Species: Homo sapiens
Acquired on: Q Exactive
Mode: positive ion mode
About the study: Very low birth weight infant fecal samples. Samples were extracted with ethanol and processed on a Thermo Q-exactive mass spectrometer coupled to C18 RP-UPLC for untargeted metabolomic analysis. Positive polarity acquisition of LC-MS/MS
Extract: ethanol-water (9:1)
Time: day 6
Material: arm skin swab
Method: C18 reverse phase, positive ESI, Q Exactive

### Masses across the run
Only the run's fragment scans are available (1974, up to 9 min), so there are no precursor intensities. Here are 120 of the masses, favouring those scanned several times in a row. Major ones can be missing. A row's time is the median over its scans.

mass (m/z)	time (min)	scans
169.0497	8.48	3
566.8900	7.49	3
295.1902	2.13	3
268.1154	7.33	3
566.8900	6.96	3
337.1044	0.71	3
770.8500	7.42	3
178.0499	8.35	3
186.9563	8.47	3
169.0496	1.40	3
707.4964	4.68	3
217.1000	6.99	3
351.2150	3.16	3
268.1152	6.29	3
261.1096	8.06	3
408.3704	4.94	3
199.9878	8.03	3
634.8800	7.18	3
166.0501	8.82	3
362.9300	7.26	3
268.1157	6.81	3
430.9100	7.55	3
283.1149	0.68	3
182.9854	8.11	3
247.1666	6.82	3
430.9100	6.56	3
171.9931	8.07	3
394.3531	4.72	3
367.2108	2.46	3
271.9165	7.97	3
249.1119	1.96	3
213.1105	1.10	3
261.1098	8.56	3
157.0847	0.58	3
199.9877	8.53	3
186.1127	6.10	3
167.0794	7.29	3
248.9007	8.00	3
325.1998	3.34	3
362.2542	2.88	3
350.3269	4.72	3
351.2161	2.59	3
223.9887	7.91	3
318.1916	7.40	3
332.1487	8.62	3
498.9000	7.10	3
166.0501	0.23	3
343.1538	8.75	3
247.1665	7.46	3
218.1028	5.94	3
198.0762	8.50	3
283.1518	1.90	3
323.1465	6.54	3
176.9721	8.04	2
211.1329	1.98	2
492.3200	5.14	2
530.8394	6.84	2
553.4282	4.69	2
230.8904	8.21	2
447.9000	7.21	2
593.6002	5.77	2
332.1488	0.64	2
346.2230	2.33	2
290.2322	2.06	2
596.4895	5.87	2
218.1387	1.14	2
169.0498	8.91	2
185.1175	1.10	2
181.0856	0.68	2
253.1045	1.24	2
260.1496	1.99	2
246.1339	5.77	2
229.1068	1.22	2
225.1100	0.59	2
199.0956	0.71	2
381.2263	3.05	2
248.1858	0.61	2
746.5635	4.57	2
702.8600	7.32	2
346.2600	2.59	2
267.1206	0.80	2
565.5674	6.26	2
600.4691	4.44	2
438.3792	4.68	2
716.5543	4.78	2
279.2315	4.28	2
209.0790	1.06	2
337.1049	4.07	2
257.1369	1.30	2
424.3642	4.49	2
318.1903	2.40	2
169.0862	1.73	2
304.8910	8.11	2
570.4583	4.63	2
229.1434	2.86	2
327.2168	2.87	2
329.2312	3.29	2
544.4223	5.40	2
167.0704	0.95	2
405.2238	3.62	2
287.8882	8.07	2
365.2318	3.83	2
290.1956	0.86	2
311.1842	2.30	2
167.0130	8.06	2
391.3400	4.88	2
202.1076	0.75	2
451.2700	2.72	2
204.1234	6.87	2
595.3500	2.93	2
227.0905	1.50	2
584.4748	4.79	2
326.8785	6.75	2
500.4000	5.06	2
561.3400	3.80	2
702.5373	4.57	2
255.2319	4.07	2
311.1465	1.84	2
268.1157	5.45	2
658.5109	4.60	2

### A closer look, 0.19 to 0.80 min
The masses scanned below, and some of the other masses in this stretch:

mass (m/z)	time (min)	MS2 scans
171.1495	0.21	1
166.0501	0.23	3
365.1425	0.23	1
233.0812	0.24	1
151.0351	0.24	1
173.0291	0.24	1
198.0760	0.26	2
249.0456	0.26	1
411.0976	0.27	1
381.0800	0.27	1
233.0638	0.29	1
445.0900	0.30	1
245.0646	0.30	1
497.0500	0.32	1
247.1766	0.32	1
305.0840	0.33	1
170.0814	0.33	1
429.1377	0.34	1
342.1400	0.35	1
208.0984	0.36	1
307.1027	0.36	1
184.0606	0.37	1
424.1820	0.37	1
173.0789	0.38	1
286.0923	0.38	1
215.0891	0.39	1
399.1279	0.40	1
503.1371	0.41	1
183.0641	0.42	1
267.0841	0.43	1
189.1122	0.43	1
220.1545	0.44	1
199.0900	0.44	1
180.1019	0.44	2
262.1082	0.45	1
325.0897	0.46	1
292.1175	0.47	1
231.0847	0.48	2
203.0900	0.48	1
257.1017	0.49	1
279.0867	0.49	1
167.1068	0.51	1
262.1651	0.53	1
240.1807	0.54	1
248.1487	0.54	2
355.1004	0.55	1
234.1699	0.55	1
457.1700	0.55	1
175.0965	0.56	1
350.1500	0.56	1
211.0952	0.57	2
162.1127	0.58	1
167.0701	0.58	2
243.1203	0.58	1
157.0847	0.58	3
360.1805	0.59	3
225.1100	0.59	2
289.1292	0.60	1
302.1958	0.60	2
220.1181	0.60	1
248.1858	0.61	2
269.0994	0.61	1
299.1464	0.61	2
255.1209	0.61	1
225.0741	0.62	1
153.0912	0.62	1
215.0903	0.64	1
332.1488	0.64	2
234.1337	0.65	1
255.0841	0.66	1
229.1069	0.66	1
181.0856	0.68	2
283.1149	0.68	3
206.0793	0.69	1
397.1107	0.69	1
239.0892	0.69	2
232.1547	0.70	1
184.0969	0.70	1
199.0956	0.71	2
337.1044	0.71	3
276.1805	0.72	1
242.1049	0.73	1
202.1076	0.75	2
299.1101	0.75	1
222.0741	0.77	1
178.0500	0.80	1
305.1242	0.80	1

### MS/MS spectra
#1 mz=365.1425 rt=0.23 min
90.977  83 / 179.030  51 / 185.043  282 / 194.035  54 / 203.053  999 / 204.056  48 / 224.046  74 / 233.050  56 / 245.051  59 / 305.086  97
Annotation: Ion formula probably C13H26NaO10+. Another ion of the same compound would help confirm this.
Annotated peaks:
185.043: C6H10NaO5+
203.053: C6H12NaO6+
245.051: C6H13O10+
305.086: C10H18NaO9+ loss of C3H8O

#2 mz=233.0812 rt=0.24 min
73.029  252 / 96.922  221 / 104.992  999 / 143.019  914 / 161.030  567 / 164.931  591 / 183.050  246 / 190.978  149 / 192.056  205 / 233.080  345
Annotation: Small ions: 73.029 C3H5O2+.

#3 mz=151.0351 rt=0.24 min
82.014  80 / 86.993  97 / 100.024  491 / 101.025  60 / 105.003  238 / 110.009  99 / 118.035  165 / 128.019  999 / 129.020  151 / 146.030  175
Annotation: Likely magnesium adduct ion: MgC5H7N2O2+.

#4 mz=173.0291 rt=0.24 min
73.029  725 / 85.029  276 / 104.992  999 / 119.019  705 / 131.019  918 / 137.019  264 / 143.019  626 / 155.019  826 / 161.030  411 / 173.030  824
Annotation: Losses from the precursor: H2O to 155.019, CH2O to 143.019, C2H2O to 131.019.

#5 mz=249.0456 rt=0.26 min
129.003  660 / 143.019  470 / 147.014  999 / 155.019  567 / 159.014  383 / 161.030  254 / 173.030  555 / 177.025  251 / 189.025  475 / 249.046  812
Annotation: Losses from the precursor: C2H4O2 to 189.025. Formula candidates: C6H9N4O7+ 0.10.

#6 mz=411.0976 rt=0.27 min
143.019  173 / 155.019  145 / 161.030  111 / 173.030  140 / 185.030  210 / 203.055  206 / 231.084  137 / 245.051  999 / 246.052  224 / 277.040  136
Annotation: Formula candidates: C16H19N4O7S+ 0.29.

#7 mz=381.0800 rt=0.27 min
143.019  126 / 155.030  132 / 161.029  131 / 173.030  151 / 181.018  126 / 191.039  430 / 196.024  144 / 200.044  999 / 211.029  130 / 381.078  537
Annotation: Ion formula probably C15H18NaO10+. A better scan would help confirm this.
Annotated peaks:
200.044: C10H9NaO3+•
381.078: C15H18NaO10+ (precursor)

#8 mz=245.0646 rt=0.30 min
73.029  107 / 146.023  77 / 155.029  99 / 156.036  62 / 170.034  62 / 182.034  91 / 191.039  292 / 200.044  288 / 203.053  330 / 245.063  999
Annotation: Losses from the precursor: C2H2O to 203.053, CH3NO to 200.044. Small ions: 73.029 C3H5O2+.

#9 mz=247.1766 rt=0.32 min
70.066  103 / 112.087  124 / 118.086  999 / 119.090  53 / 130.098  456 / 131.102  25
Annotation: Small ions: 118.086 C5H12NO2+, 70.066 C4H8N+. Formula candidates: C10H23N4O3+ 0.48.

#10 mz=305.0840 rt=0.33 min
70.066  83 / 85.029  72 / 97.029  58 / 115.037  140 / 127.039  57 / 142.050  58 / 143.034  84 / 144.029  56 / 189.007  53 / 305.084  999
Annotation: Small ions: 142.050 C6H8NO3+, 127.039 C6H7O3+, 85.029 C4H5O2+, 70.066 C4H8N+. Commonly read as 70.066 (proline immonium), though other structures fit.

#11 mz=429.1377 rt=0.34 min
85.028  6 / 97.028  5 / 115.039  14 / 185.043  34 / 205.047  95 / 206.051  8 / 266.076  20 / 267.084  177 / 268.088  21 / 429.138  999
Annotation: [M+Na]+ of C17H26O11; a weak lead is COc1cc(C(O)C(O)CO)cc(OC)c1OC1OC(CO)C(O)C(O)C1O or something close to it.
Annotated peaks:
115.039: C5H7O3+
185.043: C6H10NaO5+
205.047: C9H10NaO4+
266.076: C11H15NaO6+•
267.084: C11H16NaO6+
429.138: C17H26NaO11+ (precursor)

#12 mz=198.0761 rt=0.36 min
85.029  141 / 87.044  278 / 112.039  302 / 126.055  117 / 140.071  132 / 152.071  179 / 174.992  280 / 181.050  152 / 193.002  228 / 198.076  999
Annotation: Likely calcium adduct ion: CaC3H16N3O4+.

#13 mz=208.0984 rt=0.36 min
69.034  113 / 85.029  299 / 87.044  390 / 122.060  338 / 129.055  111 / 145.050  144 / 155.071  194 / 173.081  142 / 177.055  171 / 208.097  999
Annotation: Small ions: 87.044 C4H7O2+, 85.029 C4H5O2+, 69.034 C4H5O+.

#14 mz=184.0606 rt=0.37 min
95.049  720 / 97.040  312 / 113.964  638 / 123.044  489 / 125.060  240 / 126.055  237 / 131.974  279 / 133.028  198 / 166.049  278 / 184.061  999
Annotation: Ion formula probably C8H10NO4+.
Annotated peaks:
95.049: C6H7O+ loss of C2H3NO3
123.044: C7H7O2+ loss of CH3NO2
125.060: C7H9O2+ loss of CHNO2
126.055: C6H8NO2+ loss of C2H2O2
166.049: C8H8NO3+ loss of H2O
184.061: C8H10NO4+ (precursor)

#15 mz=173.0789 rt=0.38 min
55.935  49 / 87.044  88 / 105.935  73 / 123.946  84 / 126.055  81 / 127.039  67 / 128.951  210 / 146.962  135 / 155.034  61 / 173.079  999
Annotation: Ion formula probably C6H14NaO4+. A better scan would help confirm this.

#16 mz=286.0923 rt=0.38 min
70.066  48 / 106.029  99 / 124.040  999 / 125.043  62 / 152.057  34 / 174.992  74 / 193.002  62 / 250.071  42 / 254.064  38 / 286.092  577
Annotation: Ion C12H16NO7+, likely [M+H]+ of C12H15NO7; structure open.
Annotated peaks:
70.066: C4H8N+
106.029: C6H4NO+
124.040: C6H6NO2+
250.071: C12H12NO5+ loss of 2 H2O
286.092: C12H16NO7+ (precursor)

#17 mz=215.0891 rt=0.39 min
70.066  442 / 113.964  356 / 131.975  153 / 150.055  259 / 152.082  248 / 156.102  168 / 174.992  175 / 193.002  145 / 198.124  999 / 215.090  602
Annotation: Small ions: 70.066 C4H8N+. Commonly read as 70.066 (proline immonium), though other structures fit.

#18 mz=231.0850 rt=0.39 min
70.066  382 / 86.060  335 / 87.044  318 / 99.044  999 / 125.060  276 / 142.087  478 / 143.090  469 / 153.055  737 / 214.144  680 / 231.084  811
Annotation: Small ions: 87.044 C4H7O2+, 86.060 C4H8NO+, 70.066 C4H8N+. Commonly read as 70.066 (proline immonium), though other structures fit.

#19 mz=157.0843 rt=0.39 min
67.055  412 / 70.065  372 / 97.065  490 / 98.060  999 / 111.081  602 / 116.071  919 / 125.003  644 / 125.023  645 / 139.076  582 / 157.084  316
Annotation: Small ions: 116.071 C5H10NO2+.

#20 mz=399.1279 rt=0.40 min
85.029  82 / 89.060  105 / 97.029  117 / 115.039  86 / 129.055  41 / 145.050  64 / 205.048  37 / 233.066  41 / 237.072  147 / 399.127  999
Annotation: Ion formula probably C16H24NaO10+.
Annotated peaks:
85.029: C4H5O2+
89.060: C4H9O2+
97.029: C5H5O2+
115.039: C5H7O3+
129.055: C6H9O3+
145.050: C6H9O4+
205.048: C9H10NaO4+
233.066: C9H13O7+
237.072: C10H14NaO5+
399.127: C16H24NaO10+ (precursor)

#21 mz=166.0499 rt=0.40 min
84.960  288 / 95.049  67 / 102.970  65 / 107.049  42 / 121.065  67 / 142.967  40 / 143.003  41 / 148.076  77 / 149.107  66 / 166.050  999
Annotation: Ion C8H8NO3+, likely [M+H]+ of C8H7NO3; structure open.

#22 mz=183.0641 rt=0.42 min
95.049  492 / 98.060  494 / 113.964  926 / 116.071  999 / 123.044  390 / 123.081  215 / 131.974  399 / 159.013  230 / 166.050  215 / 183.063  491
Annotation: The ion is C9H11O4+. A better scan would help confirm this. Much of the strong signal is not assigned to this ion.

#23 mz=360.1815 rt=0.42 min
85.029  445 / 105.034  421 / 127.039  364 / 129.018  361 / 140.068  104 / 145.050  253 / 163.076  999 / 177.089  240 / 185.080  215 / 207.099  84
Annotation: Ion formula probably C20H26NO5+. A better scan would help confirm this.
Ranked candidates for C20H22O5 [M+NH4]+:
Di(propylene glycol) dibenzoate, CC(COCC(C)OC(=O)c1ccccc1)OC(=O)c1ccccc1, p=0.20
2-(2-benzoyloxypropoxy)propyl benzoate, CC(COC(=O)c1ccccc1)OCC(C)OC(=O)c1ccccc1, p=0.12
3-(3-benzoyloxypropoxy)propyl benzoate, O=C(OCCCOCCCOC(=O)c1ccccc1)c1ccccc1, p=0.12
2-(1-benzoyloxypropan-2-yloxy)propyl benzoate, CC(COC(=O)c1ccccc1)OC(C)COC(=O)c1ccccc1, p=0.07
other, p=0.49
Annotated peaks:
85.029: C4H5O2+
105.034: C7H5O+
127.039: C6H7O3+
129.018: C5H5O4+
145.050: C6H9O4+
163.076: C10H11O2+
185.080: C9H13O4+

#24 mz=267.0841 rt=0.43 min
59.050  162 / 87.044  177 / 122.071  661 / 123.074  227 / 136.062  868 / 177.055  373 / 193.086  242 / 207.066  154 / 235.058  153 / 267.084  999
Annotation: Ion formula probably C11H16NaO6+. A better scan would help confirm this.
Annotated peaks:
59.050: C3H7O+
87.044: C4H7O2+
177.055: C10H9O3+
193.086: C11H13O3+
207.066: C11H11O4+
235.058: C10H12NaO5+ loss of CH4O
267.084: C11H16NaO6+ (precursor)

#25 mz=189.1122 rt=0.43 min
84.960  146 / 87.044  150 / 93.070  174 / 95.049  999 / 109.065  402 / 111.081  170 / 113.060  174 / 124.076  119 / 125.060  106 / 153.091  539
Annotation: Ion C9H17O4+, likely [M+H]+ of C9H16O4; structure open.
Annotated peaks:
87.044: C4H7O2+
93.070: C7H9+
95.049: C6H7O+
109.065: C7H9O+
111.081: C7H11O+ loss of C2H6O3
113.060: C6H9O2+ loss of C3H8O2
125.060: C7H9O2+
153.091: C9H13O2+ loss of 2 H2O

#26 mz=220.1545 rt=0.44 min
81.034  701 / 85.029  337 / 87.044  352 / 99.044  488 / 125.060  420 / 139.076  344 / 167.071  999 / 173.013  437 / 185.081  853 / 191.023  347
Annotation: Ion formula probably C10H22NO4+. A better scan would help confirm this.
Annotated peaks:
81.034: C5H5O+
85.029: C4H5O2+
87.044: C4H7O2+
99.044: C5H7O2+
125.060: C7H9O2+
139.076: C8H11O2+

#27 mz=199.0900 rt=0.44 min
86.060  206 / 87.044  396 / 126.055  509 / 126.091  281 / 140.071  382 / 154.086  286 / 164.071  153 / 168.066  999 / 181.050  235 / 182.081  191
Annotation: Small ions: 86.060 C4H8NO+.

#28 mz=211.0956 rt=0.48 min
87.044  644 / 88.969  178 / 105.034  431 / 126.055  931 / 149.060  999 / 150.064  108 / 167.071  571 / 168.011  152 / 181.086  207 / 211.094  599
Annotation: Losses from the precursor: CH2O to 181.086. Small ions: 87.044 C4H7O2+.

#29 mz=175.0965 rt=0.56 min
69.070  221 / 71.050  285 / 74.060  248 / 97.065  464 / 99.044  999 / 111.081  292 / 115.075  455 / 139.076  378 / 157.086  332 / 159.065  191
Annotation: The ion is C8H15O4+.
Annotated peaks:
69.070: C5H9+
71.050: C4H7O+
97.065: C6H9O+ loss of C2H6O3
99.044: C5H7O2+ loss of C3H8O2
111.081: C7H11O+ loss of CH2O2 + H2O
115.075: C6H11O2+ loss of C2H4O2
139.076: C8H11O2+ loss of 2 H2O
157.086: C8H13O3+ loss of H2O
159.065: C7H11O4+ loss of CH4

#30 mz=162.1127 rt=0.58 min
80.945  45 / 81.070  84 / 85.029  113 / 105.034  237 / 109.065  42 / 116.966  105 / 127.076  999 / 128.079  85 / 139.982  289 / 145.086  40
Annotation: Ion C7H16NO3+, likely [M+NH4]+ of C7H12O3; structure open.
Annotated peaks:
81.070: C6H9+
85.029: C4H5O2+
109.065: C7H9O+ loss of 2 H2O + NH3
127.076: C7H11O2+ loss of H2O + NH3
145.086: C7H13O3+ loss of NH3

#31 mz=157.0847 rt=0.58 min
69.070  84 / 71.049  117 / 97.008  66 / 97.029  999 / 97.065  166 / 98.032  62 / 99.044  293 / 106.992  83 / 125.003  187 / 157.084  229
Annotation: Ion formula probably C6H14NaO3+. Much of the strong signal is not assigned to this ion.

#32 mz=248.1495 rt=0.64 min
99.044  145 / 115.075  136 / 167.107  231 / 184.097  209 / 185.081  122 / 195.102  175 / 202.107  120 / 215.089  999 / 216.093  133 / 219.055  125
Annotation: Ion formula probably C11H22NO5+.
Annotated peaks:
99.044: C5H7O2+
115.075: C6H11O2+
167.107: C10H15O2+
184.097: C9H14NO3+
185.081: C9H13O4+
195.102: C11H15O3+ loss of 2 H2O + NH3
202.107: C9H16NO4+ loss of C2H6O

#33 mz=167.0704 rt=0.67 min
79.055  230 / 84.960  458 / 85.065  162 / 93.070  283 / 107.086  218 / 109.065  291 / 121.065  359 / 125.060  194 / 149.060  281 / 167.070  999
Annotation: Ion C9H11O3+, likely [M+H]+ of C9H10O3; structure open.
Annotated peaks:
79.055: C6H7+ loss of C3H4O3
85.065: C5H9O+ loss of C4H2O2
93.070: C7H9+ loss of C2H2O3
109.065: C7H9O+ loss of C2H2O2
121.065: C8H9O+ loss of CH2O2
125.060: C7H9O2+ loss of C2H2O
149.060: C9H9O2+ loss of H2O
167.070: C9H11O3+ (precursor)

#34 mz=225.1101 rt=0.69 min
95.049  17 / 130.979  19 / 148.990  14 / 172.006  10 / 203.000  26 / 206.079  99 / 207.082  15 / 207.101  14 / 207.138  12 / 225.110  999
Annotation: Ion C10H18NaO4+, likely [M+Na]+ of C10H18O4; structure open.

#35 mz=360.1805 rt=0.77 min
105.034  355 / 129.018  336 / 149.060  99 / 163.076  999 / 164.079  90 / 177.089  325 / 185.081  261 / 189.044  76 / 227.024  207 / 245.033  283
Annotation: Ion C20H26NO5+, likely [M+NH4]+ of C20H22O5; structure open.
Annotated peaks:
105.034: C7H5O+
129.018: C5H5O4+
149.060: C9H9O2+
163.076: C10H11O2+
185.081: C9H13O4+

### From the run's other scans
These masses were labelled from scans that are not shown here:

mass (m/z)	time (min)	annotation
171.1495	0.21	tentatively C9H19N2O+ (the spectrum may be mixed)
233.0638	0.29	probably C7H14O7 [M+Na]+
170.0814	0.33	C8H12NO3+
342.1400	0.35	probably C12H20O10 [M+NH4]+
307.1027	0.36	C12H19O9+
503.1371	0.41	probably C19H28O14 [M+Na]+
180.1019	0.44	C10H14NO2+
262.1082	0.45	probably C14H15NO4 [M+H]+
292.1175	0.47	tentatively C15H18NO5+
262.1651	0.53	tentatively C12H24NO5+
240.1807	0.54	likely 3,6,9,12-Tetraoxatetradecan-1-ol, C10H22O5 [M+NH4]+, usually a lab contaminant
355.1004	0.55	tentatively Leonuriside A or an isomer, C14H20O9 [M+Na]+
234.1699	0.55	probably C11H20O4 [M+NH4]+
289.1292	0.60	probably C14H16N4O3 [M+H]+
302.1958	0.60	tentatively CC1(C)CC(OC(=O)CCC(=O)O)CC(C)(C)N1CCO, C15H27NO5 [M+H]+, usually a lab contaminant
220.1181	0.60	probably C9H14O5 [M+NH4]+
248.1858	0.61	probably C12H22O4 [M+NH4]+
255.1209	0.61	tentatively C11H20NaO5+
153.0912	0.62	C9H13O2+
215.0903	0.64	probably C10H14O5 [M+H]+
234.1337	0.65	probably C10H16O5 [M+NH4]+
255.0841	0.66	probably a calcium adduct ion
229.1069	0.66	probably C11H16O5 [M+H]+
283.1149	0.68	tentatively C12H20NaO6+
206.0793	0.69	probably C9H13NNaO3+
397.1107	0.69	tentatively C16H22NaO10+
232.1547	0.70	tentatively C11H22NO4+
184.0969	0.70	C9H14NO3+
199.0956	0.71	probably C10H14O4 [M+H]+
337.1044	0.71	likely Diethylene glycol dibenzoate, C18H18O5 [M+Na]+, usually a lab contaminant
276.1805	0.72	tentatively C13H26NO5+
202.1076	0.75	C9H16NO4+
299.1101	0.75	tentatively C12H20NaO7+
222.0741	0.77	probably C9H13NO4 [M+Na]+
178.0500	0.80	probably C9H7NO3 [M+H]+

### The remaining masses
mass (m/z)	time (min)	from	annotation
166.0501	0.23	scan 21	probably C8H7NO3 [M+H]+
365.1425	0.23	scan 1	tentatively C13H26NaO10+
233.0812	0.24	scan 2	unlabelled
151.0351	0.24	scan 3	probably a magnesium adduct ion
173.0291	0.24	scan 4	unlabelled
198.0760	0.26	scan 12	probably a calcium adduct ion
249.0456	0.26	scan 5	unlabelled
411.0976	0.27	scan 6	unlabelled
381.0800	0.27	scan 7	tentatively C15H18NaO10+
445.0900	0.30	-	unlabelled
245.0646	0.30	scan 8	unlabelled
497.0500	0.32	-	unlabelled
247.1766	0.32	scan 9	unlabelled
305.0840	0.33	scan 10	unlabelled
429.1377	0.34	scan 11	tentatively COc1cc(C(O)C(O)CO)cc(OC)c1OC1OC(CO)C(O)C(O)C1O or an isomer, C17H26O11 [M+Na]+
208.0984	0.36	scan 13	unlabelled
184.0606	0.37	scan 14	tentatively C8H10NO4+
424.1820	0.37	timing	probably [M+NH4]+ of the molecule that gives 429.1377 (C17H26O11)
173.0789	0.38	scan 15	tentatively C6H14NaO4+
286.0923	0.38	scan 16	probably C12H15NO7 [M+H]+
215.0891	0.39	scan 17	unlabelled
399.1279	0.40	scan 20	tentatively C16H24NaO10+
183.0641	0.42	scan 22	probably C9H11O4+ (the spectrum may be mixed)
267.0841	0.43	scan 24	tentatively C11H16NaO6+
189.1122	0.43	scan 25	probably C9H16O4 [M+H]+
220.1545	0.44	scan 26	tentatively C10H22NO4+
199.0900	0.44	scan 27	unlabelled
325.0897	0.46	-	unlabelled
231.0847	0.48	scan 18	unlabelled
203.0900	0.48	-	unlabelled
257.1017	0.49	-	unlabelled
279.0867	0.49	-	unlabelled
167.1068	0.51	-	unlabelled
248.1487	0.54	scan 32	tentatively C11H22NO5+
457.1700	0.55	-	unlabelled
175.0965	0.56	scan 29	C8H15O4+
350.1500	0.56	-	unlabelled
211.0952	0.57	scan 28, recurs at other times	unlabelled (perhaps background, or a peak's tail)
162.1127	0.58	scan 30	probably C7H12O3 [M+NH4]+
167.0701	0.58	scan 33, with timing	probably [M+H-2H2O]+ of the molecule that gives 220.1181 (C9H14O5)
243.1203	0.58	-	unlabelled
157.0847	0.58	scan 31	tentatively C6H14NaO3+ (the spectrum may be mixed)
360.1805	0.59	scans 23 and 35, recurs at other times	probably C20H22O5 [M+NH4]+ (perhaps background, or a peak's tail)
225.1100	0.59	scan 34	probably C10H18O4 [M+Na]+
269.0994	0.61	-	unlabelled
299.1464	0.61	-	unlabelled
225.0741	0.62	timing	probably [M+Na]+ of the molecule that gives 220.1181 (C9H14O5)
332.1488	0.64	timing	probably [M+NH4]+ of the molecule that gives 337.1044 (likely Diethylene glycol dibenzoate), usually a lab contaminant
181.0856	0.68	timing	probably [M+H-H2O]+ of the molecule that gives 199.0956 (C10H14O4)
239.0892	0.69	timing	probably [M+Na]+ of the molecule that gives 234.1337 (C10H16O5)
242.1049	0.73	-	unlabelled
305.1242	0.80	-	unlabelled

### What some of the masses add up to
- At 0.34 min, 2 masses probably come from one molecule, tentatively COc1cc(C(O)C(O)CO)cc(OC)c1OC1OC(CO)C(O)C(O)C1O or an isomer (C17H26O11): 429.1377 [M+Na]+ and 424.1820 [M+NH4]+.
- At 0.60 min, 3 masses probably come from one molecule, C9H14O5: 220.1181 [M+NH4]+, 225.0741 [M+Na]+ and 167.0701 [M+H-2H2O]+.
- At 0.65 min, 2 masses probably come from one molecule, C10H16O5: 234.1337 [M+NH4]+ and 239.0892 [M+Na]+.
- At 0.71 min, 2 masses probably come from one molecule, C10H14O4: 199.0956 [M+H]+ and 181.0856 [M+H-H2O]+.
- At 0.71 min, 2 masses probably come from one molecule, likely Diethylene glycol dibenzoate (C18H18O5), usually a lab contaminant: 337.1044 [M+Na]+ and 332.1488 [M+NH4]+.